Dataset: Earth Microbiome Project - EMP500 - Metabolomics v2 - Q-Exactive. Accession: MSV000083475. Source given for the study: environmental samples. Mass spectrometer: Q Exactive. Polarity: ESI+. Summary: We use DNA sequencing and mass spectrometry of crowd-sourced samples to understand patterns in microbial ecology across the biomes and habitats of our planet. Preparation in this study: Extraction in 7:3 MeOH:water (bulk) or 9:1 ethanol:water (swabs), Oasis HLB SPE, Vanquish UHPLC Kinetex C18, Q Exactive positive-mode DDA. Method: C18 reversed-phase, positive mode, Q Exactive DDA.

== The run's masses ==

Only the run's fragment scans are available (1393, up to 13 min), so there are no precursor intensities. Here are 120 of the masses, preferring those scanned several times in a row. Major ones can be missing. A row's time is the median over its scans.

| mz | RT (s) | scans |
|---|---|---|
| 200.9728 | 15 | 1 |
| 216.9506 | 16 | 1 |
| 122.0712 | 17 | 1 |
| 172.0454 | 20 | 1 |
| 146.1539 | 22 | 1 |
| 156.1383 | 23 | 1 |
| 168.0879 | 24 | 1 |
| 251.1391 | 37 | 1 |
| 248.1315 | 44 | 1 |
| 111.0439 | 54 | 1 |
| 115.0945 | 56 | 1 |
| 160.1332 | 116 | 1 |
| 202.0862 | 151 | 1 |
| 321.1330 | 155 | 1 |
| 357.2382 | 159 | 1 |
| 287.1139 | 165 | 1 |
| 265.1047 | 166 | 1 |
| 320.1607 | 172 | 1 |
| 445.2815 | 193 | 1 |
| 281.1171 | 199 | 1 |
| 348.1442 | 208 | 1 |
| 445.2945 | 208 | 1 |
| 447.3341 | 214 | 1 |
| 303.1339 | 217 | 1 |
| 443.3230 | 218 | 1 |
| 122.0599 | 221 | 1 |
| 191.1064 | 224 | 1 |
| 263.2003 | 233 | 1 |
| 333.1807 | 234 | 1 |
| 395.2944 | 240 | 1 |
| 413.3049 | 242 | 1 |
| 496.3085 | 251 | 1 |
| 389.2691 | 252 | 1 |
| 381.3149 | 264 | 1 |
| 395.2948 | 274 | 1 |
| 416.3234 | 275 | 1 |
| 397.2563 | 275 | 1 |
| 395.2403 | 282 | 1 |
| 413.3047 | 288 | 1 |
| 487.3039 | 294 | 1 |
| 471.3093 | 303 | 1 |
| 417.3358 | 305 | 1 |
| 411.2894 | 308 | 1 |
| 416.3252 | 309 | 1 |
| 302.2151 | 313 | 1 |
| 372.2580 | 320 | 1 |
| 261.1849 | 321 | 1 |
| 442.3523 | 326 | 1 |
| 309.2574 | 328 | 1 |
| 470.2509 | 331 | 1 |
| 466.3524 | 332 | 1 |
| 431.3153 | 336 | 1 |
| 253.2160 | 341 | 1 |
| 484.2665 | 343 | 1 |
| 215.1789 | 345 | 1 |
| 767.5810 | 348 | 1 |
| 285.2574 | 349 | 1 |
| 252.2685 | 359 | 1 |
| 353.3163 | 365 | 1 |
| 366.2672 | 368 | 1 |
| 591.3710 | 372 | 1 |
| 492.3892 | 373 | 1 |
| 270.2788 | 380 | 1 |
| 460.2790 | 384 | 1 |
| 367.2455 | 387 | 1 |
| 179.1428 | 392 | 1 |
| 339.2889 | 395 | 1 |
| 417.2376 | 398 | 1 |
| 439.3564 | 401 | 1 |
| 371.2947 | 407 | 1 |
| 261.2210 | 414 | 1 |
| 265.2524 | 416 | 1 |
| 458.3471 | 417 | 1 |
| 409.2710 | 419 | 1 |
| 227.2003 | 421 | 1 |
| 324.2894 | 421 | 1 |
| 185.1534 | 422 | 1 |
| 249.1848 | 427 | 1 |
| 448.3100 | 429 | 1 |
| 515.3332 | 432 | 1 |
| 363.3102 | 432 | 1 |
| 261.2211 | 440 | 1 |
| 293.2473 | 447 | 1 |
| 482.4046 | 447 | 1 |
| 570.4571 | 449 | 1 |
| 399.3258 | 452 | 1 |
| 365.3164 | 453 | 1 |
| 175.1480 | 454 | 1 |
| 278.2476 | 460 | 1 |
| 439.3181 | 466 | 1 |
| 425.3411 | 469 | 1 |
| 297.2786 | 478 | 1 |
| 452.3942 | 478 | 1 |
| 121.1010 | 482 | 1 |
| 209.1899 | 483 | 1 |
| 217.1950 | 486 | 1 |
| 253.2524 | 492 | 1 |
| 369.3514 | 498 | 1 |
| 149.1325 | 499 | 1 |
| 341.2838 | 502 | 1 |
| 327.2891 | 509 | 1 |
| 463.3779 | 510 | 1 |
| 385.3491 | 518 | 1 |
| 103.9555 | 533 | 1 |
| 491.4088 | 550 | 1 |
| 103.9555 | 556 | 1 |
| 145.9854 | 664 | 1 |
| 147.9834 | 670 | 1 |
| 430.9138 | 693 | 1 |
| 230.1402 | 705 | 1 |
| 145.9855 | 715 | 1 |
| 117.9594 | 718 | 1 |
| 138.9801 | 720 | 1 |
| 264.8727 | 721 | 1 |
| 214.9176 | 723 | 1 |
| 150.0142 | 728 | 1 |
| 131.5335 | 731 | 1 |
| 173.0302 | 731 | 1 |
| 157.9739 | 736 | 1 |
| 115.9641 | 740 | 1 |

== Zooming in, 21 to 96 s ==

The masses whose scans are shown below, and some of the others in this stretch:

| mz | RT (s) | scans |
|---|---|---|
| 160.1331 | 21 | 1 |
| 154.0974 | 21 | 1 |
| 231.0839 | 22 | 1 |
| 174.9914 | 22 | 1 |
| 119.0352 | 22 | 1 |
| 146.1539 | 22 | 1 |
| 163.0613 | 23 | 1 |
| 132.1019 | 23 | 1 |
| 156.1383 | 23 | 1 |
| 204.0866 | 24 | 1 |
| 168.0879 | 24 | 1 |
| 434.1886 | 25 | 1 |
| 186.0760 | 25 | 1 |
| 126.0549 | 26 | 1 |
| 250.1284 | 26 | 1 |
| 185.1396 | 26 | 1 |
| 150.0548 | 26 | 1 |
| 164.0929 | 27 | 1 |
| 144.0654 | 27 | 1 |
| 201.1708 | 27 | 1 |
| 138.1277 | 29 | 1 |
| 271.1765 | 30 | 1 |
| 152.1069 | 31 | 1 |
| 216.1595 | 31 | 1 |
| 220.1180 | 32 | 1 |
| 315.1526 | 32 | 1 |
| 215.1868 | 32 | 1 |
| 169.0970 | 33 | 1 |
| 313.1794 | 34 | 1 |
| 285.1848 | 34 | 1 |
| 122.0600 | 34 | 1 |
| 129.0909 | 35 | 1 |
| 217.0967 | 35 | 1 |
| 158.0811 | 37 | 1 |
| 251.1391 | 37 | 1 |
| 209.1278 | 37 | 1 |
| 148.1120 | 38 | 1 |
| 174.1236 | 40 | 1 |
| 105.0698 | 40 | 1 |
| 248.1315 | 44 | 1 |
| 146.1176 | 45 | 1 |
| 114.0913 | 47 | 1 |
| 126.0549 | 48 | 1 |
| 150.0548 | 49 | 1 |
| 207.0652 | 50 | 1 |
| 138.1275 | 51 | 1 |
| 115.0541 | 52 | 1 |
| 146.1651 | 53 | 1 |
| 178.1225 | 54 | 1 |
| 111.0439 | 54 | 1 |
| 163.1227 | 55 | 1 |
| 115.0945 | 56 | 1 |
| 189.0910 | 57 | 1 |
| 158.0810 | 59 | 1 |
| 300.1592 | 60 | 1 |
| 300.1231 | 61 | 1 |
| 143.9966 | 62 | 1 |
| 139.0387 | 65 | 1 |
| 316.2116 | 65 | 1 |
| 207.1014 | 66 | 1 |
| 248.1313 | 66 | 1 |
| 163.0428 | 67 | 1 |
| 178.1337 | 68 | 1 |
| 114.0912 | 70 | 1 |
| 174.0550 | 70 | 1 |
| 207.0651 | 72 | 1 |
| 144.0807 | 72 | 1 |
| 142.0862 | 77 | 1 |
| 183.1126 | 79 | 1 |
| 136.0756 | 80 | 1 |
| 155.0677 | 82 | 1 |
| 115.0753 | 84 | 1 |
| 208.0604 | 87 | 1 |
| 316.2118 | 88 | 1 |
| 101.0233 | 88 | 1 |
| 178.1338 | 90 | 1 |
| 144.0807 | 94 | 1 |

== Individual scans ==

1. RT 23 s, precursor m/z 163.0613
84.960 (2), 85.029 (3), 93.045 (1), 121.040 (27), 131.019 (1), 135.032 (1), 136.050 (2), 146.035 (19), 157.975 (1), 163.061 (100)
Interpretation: Ion C7H7N4O+, likely [M+H]+ of C7H6N4O; structure open.
Chance of each structure for C7H6N4O [M+H]+:
  15% 2-amino-4aH-pyrido[2,3-d]pyrimidin-4-one, NC1=NC(=O)C2C=CC=NC2=N1
  8% 2-amino-5-methylpyrrolo[2,3-d]pyrimidin-4-one, CC1=C2C(=O)N=C(N)N=C2N=C1
  6% 2-amino-4aH-pyrido[3,4-d]pyrimidin-4-one, NC1=NC(=O)C2C=CN=CC2=N1
  4% 2-amino-3H-pyrido[4,3-d]pyrimidin-4-one, Nc1nc2ccncc2c(=O)[nH]1
  67% not listed
Peak formulas, by exact mass:
  121.040: C6H5N2O+
  136.050: C6H6N3O+
  146.035: C7H4N3O+
  163.061: C7H7N4O+ precursor

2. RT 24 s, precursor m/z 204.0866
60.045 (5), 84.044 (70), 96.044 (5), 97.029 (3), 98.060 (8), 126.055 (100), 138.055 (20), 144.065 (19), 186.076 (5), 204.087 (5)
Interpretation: Ion formula C8H14NO5+; adduct and structure open. Class: Organooxygen compounds.
Peak formulas, by exact mass:
  60.045: C2H6NO+
  84.044: C4H6NO+
  96.044: C5H6NO+
  98.060: C5H8NO+
  126.055: C6H8NO2+
  138.055: C7H8NO2+
  144.065: C6H10NO3+
  186.076: C8H12NO4+
  204.087: C8H14NO5+ precursor

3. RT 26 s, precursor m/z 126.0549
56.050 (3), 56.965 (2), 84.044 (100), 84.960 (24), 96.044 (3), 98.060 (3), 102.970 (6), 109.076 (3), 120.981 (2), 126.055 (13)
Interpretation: Ion formula C6H8NO2+; adduct and structure open. Possibly formed in the source.
Peak formulas, by exact mass:
  84.044: C4H6NO+
  126.055: C6H8NO2+ precursor

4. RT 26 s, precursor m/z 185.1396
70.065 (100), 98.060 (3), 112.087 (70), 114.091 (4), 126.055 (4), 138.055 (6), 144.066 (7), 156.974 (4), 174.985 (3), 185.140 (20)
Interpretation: Ion C8H17N4O+, likely [M+H]+ of C8H16N4O; structure open. Class: Carboxylic acids and derivatives.
Chance of each structure for C8H18N4O2 [M+H-H2O]+:
  11% Arginine ethyl ester, CCOC(=O)C(N)CCCNC(=N)N
  5% N,N-dimethylarginine, [H]N=C(NCCCC(N)C(=O)O)N(C)C
  4% Symmetric dimethylarginine, CN=C(NC)NCCCC(N)C(=O)O
  80% not listed
Peak formulas, by exact mass:
  70.065: C4H8N+
  112.087: C5H10N3+
  185.140: C8H17N4O+ precursor

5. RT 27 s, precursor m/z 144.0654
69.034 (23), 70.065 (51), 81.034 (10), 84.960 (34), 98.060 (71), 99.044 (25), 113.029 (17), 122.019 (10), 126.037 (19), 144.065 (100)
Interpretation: Ion formula C6H10NO3+; adduct and structure open.
Peak formulas, by exact mass:
  69.034: C4H5O+
  70.065: C4H8N+
  81.034: C5H5O+
  98.060: C5H8NO+
  99.044: C5H7O2+
  144.065: C6H10NO3+ precursor

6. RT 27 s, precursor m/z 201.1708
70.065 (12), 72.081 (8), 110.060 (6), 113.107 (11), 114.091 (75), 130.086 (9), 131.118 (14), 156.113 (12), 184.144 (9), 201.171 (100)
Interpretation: Ion C9H21N4O+, likely [M+H]+ of C9H20N4O; structure open. Class: Carboxylic acids and derivatives.
Chance of each structure for C9H20N4O [M+H]+:
  7% CC(=O)NCCCCNC(=N)N(C)C (in silico)
  5% CCNC(=N)NCCCCNC(C)=O (in silico)
  88% not listed
Peak formulas, by exact mass:
  70.065: C4H8N+
  72.081: C4H10N+
  110.060: C6H8NO+
  113.107: C6H13N2+
  114.091: C6H12NO+
  131.118: C6H15N2O+
  156.113: C7H14N3O+
  184.144: C9H18N3O+
  201.171: C9H21N4O+ precursor

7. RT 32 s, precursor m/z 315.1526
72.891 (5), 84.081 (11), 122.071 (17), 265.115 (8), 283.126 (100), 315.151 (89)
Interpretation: Tentative composition C18H23N2OS+.
Peak formulas, by exact mass:
  84.081: C5H10N+
  283.126: C17H19N2S+
  315.151: C18H23N2OS+ precursor

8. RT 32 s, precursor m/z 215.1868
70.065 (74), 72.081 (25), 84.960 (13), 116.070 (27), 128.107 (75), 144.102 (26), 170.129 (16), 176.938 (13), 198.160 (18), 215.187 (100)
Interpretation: Ion C10H23N4O+, likely [M+H]+ of C10H22N4O; structure open.
Chance of each structure for C10H22N4O [M+H]+:
  14% 1,2-dimethyl-3-[(4S)-4-(methylamino)-5-oxohexyl]guanidine, CN=C(NC)NCCCC(NC)C(C)=O
  86% not listed
Peak formulas, by exact mass:
  70.065: C4H8N+
  72.081: C4H10N+
  128.107: C7H14NO+
  170.129: C8H16N3O+
  198.160: C10H20N3O+
  215.187: C10H23N4O+ precursor

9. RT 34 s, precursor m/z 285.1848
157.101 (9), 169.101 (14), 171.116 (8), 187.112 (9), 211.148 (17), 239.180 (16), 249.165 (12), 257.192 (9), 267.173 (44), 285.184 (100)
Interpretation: Ion formula C19H25O2+; adduct and structure open. Class: Steroids and steroid derivatives.
Chance of each structure:
  20% CC12CCC3C(CC(=O)C4(O)CC(O)CCC34C)C1CCC2=O as [M+H-2H2O]+
  3% CC12CCC(O)CC1=CCC1C2CCC2(C)C(=O)C3OC3C12 as [M+H-H2O]+
  77% not listed
Peak formulas, by exact mass:
  157.101: C12H13+
  169.101: C13H13+
  171.116: C13H15+
  187.112: C13H15O+
  211.148: C16H19+
  239.180: C18H23+
  285.184: C19H25O2+ precursor

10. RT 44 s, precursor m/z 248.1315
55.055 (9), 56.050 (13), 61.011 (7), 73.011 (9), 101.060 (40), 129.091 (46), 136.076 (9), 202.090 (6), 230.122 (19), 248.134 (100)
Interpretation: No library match. No confident formula. Neutral losses: H2O to 230.122, C2H6O to 202.090. By mass alone: 129.091 C7H13O2+, 101.060 C5H9O2+, 56.050 C3H6N+, 55.055 C4H7+.

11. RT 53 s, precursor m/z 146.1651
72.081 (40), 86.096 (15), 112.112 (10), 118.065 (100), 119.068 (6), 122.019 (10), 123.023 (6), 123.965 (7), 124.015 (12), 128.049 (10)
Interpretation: Tentatively spermidine, NCCCCNCCCN (C7H19N3, [M+H]+).

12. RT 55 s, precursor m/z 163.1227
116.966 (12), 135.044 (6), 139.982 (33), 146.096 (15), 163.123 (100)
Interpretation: Ion C10H15N2+, likely [M+H]+ of C10H14N2; structure open.

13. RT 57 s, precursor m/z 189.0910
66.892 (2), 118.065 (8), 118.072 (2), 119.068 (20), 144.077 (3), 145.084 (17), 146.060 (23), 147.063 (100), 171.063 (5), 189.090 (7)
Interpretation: Reads as siloxane background ion.

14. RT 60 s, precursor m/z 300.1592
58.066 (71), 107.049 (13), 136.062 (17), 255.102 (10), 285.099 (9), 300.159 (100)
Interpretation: Ion formula C18H22NO3+; adduct and structure open.
Peak formulas, by exact mass:
  58.066: C3H8N+
  107.049: C7H7O+
  255.102: C16H15O3+
  300.159: C18H22NO3+ precursor

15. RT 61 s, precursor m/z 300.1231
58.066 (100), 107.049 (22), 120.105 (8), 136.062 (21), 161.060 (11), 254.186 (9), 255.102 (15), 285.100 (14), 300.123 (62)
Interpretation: Tentative composition C17H18NO4+.
Peak formulas, by exact mass:
  58.066: C3H8N+
  107.049: C7H7O+
  161.060: C10H9O2+
  255.102: C16H15O3+
  285.100: C16H15NO4+•
  300.123: C17H18NO4+ precursor

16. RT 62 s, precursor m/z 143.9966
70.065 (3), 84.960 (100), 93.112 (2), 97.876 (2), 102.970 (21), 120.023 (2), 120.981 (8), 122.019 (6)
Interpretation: Reads as inorganic or metal-containing ion.

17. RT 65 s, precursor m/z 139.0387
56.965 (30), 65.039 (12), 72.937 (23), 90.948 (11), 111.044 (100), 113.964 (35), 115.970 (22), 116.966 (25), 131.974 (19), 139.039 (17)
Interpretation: Ion C7H7O3+, likely [M+H]+ of C7H6O3; structure open. Some main peaks are unassigned, so the spectrum may be mixed.

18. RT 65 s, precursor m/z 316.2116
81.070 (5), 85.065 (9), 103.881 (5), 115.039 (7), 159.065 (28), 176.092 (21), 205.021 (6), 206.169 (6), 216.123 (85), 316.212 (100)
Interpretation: Tentatively COC(=O)CCC(=O)OCCN1C(C)(C)CC(O)CC1(C)C (C16H29NO5, [M+H]+).
Chance of each structure for C16H29NO5 [M+H]+:
  63% COC(=O)CCC(=O)OCCN1C(C)(C)CC(O)CC1(C)C
  6% C=C(CC(=O)OC)OOCCN1C(C)(C)CC(O)CC1(C)C
  3% COC(=O)CCC(=O)OCCN1C(C)(C)CCC(O)C1(C)C
  28% not listed
Peak formulas, by exact mass:
  81.070: C6H9+
  85.065: C5H9O+
  115.039: C5H7O3+
  159.065: C7H11O4+
  176.092: C7H14NO4+
  216.123: C10H18NO4+
  316.212: C16H30NO5+ precursor

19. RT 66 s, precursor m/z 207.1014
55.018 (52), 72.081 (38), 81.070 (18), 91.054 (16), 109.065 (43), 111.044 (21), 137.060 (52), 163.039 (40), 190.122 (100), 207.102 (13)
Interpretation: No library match. No confident formula. By mass alone: 137.060 C8H9O2+, 111.044 C6H7O2+, 109.065 C7H9O+, 91.054 C7H7+, 81.070 C6H9+, 72.081 C4H10N+, 55.018 C3H3O+.

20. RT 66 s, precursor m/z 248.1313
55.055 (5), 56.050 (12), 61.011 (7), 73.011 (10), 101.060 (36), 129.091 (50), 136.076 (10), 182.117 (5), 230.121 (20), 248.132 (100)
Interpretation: Tentative composition C11H22NO3S+.
Peak formulas, by exact mass:
  55.055: C4H7+
  56.050: C3H6N+
  61.011: C2H5S+
  73.011: C3H5S+
  101.060: C5H9O2+
  129.091: C7H13O2+
  136.076: C8H10NO+
  182.117: C10H16NO2+
  230.121: C11H20NO2S+
  248.132: C11H22NO3S+ precursor

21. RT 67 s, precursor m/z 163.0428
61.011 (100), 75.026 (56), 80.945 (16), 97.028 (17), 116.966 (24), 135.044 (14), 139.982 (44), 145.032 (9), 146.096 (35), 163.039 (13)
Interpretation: Tentatively 5-methylsulfanyl-3-oxopentanoic acid, CSCCC(=O)CC(=O)O (C6H10O3S, [M+H]+).
Chance of each structure for C6H10O3S [M+H]+:
  52% 5-methylsulfanyl-3-oxopentanoic acid, CSCCC(=O)CC(=O)O
  48% not listed
Peak formulas, by exact mass:
  61.011: C2H5S+
  75.026: C3H7S+
  97.028: C5H5O2+
  145.032: C6H9O2S+

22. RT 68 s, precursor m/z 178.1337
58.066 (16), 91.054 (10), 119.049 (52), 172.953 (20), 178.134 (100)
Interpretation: Tentative composition C10H16N3+. A better scan would help confirm this.

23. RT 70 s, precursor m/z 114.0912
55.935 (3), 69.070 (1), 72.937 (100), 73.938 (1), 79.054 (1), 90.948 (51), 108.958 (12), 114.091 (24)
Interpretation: Tentative composition C6H12NO+. Some main peaks are unassigned, so the spectrum may be mixed.

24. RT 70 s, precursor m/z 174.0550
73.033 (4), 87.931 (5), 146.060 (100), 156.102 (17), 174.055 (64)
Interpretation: Ion C10H8NO2+, likely [M+H]+ of C10H7NO2; structure open.
Chance of each structure for C10H7NO2 [M+H]+:
  11% N-Phenylmaleimide, O=C1C=CC(=O)N1c1ccccc1
  3% 2-quinolinecarboxylic acid, O=C(O)c1ccc2ccccc2n1
  86% not listed
Peak formulas, by exact mass:
  146.060: C9H8NO+
  174.055: C10H8NO2+ precursor

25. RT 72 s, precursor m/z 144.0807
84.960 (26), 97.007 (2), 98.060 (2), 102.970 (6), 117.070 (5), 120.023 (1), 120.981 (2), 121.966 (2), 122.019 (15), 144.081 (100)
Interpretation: Ion formula C10H10N+; adduct and structure open. A better scan would help confirm this.

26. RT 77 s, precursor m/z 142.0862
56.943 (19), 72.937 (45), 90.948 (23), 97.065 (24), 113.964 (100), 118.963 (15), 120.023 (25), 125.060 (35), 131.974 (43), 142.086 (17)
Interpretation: Tentative composition C7H12NO2+. Some main peaks are unassigned, so the spectrum may be mixed.

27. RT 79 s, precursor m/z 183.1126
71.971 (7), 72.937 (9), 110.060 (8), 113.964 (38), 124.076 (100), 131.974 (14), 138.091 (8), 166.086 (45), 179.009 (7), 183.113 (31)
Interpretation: Ion formula C9H15N2O2+; adduct and structure open. A better scan would help confirm this.
Peak formulas, by exact mass:
  110.060: C6H8NO+
  124.076: C7H10NO+
  138.091: C8H12NO+
  166.086: C9H12NO2+
  183.113: C9H15N2O2+ precursor

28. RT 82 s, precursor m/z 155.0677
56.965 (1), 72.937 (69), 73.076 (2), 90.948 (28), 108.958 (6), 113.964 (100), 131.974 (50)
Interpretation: Ion formula C6H12NaO3+; adduct and structure open. Another ion of the same compound would help confirm this. Some main peaks are unassigned, so the spectrum may be mixed.

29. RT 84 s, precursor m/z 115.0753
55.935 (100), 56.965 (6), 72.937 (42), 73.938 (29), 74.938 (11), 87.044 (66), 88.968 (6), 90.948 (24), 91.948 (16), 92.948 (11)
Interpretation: Ion C6H11O2+, likely [M+H]+ of C6H10O2; structure open. Some main peaks are unassigned, so the spectrum may be mixed.

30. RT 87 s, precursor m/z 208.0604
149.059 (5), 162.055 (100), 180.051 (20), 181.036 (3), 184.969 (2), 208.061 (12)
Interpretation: Ion C10H10NO4+, likely [M+H]+ of C10H9NO4; structure open.
Chance of each structure for C10H9NO4 [M+H]+:
  7% JS-1, O=C(O)C1Cc2cc(O)c(O)cc2C=N1
  6% 6,8-dihydroxy-3,4-dihydroisoquinoline-3-carboxylic acid, O=C(O)C1Cc2cc(O)cc(O)c2C=N1
  87% not listed
Peak formulas, by exact mass:
  149.059: C9H9O2+
  162.055: C9H8NO2+
  208.061: C10H10NO4+ precursor

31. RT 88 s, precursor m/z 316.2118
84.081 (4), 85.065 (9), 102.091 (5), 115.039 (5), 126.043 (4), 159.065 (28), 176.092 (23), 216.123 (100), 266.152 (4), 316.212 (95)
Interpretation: Tentatively COC(=O)CCC(=O)OCCN1C(C)(C)CC(O)CC1(C)C (C16H29NO5, [M+H]+).
Chance of each structure for C16H29NO5 [M+H]+:
  65% COC(=O)CCC(=O)OCCN1C(C)(C)CC(O)CC1(C)C
  6% C=C(CC(=O)OC)OOCCN1C(C)(C)CC(O)CC1(C)C
  3% COC(=O)CCC(=O)OCCN1C(C)(C)CCC(O)C1(C)C
  26% not listed
Peak formulas, by exact mass:
  84.081: C5H10N+
  85.065: C5H9O+
  102.091: C5H12NO+
  115.039: C5H7O3+
  159.065: C7H11O4+
  176.092: C7H14NO4+
  216.123: C10H18NO4+
  316.212: C16H30NO5+ precursor

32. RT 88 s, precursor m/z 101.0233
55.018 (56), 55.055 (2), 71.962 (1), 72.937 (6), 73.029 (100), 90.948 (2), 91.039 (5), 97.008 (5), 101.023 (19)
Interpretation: Ion formula C4H5O3+; adduct and structure open.
Peak formulas, by exact mass:
  55.018: C3H3O+
  73.029: C3H5O2+
  101.023: C4H5O3+ precursor

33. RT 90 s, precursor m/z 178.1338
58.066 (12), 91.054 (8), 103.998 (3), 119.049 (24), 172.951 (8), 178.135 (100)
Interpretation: Tentative composition C10H16N3+.

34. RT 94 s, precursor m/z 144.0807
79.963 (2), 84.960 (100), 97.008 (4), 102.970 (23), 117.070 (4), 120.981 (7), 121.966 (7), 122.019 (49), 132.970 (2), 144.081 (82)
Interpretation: Ion formula C10H10N+; adduct and structure open. A better scan would help confirm this. Some main peaks are unassigned, so the spectrum may be mixed.

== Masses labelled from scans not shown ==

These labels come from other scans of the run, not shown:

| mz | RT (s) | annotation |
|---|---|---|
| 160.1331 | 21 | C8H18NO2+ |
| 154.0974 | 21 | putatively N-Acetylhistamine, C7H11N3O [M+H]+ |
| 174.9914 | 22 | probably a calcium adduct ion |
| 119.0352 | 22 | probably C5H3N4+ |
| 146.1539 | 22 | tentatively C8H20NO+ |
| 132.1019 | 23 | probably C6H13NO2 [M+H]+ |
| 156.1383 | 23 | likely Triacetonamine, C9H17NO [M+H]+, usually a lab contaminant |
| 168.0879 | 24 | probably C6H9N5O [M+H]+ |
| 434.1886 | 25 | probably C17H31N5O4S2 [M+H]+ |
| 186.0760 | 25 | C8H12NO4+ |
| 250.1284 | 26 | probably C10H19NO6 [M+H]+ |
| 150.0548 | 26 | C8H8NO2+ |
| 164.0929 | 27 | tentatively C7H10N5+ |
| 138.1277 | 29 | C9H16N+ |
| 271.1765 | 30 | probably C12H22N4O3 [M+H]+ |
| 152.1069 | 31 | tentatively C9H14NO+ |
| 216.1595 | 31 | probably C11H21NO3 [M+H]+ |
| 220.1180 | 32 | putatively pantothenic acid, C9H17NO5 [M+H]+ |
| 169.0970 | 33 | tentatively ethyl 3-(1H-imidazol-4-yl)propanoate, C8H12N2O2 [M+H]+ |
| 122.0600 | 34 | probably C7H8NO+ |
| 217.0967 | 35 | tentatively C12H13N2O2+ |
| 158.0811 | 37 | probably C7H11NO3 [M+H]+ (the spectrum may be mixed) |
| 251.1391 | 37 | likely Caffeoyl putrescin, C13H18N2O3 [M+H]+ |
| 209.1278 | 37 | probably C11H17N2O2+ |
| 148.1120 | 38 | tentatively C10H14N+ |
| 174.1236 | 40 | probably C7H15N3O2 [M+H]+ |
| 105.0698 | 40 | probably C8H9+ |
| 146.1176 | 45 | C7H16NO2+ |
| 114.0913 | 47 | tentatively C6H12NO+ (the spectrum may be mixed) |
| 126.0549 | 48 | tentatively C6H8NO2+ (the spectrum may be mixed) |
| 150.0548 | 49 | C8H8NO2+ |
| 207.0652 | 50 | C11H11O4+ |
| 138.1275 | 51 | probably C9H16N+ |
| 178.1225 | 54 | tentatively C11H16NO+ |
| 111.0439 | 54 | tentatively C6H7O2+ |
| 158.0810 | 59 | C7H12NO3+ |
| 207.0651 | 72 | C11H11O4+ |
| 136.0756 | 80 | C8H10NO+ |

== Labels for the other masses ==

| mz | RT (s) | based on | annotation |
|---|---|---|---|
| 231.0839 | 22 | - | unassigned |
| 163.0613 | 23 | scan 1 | probably C7H6N4O [M+H]+ |
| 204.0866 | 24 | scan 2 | C8H14NO5+ |
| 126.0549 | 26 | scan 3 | C6H8NO2+ |
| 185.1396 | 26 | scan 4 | probably C8H16N4O [M+H]+ |
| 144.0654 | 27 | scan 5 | C6H10NO3+ |
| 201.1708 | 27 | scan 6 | probably C9H20N4O [M+H]+ |
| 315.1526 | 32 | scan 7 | tentatively C18H23N2OS+ |
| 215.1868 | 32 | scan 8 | probably C10H22N4O [M+H]+ |
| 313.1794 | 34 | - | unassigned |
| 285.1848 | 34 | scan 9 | C19H25O2+ |
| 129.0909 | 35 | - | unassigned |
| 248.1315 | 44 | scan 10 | unassigned |
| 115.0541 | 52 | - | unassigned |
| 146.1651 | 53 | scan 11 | tentatively spermidine, C7H19N3 [M+H]+ |
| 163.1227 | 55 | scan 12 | probably C10H14N2 [M+H]+ |
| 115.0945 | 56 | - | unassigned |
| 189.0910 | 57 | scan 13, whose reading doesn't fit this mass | unassigned |
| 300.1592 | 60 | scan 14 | C18H22NO3+ |
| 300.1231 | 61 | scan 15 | tentatively C17H18NO4+ |
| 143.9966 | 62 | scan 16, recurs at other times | probably an inorganic or metal-containing ion (perhaps background, or a peak's tail) |
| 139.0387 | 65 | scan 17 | probably C7H6O3 [M+H]+ (the spectrum may be mixed) |
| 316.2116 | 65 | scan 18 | tentatively COC(=O)CCC(=O)OCCN1C(C)(C)CC(O)CC1(C)C, C16H29NO5 [M+H]+, usually a lab contaminant |
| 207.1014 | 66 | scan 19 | unassigned |
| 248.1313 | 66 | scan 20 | tentatively C11H22NO3S+ |
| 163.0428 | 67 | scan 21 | tentatively 5-methylsulfanyl-3-oxopentanoic acid, C6H10O3S [M+H]+ |
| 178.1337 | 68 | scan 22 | tentatively C10H16N3+ |
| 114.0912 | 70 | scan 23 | tentatively C6H12NO+ (the spectrum may be mixed) |
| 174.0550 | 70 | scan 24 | probably C10H7NO2 [M+H]+ |
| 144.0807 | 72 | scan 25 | probably C10H10N+ |
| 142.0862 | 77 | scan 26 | tentatively C7H12NO2+ (the spectrum may be mixed) |
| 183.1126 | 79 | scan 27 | probably C9H15N2O2+ |
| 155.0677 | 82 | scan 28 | probably C6H12NaO3+ (the spectrum may be mixed) |
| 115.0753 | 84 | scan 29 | probably C6H10O2 [M+H]+ (the spectrum may be mixed) |
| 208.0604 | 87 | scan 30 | probably C10H9NO4 [M+H]+ |
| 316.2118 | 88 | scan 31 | tentatively COC(=O)CCC(=O)OCCN1C(C)(C)CC(O)CC1(C)C, C16H29NO5 [M+H]+, usually a lab contaminant |
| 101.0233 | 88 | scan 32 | C4H5O3+ |
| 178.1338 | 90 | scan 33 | tentatively C10H16N3+ |
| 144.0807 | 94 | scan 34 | probably C10H10N+ (the spectrum may be mixed) |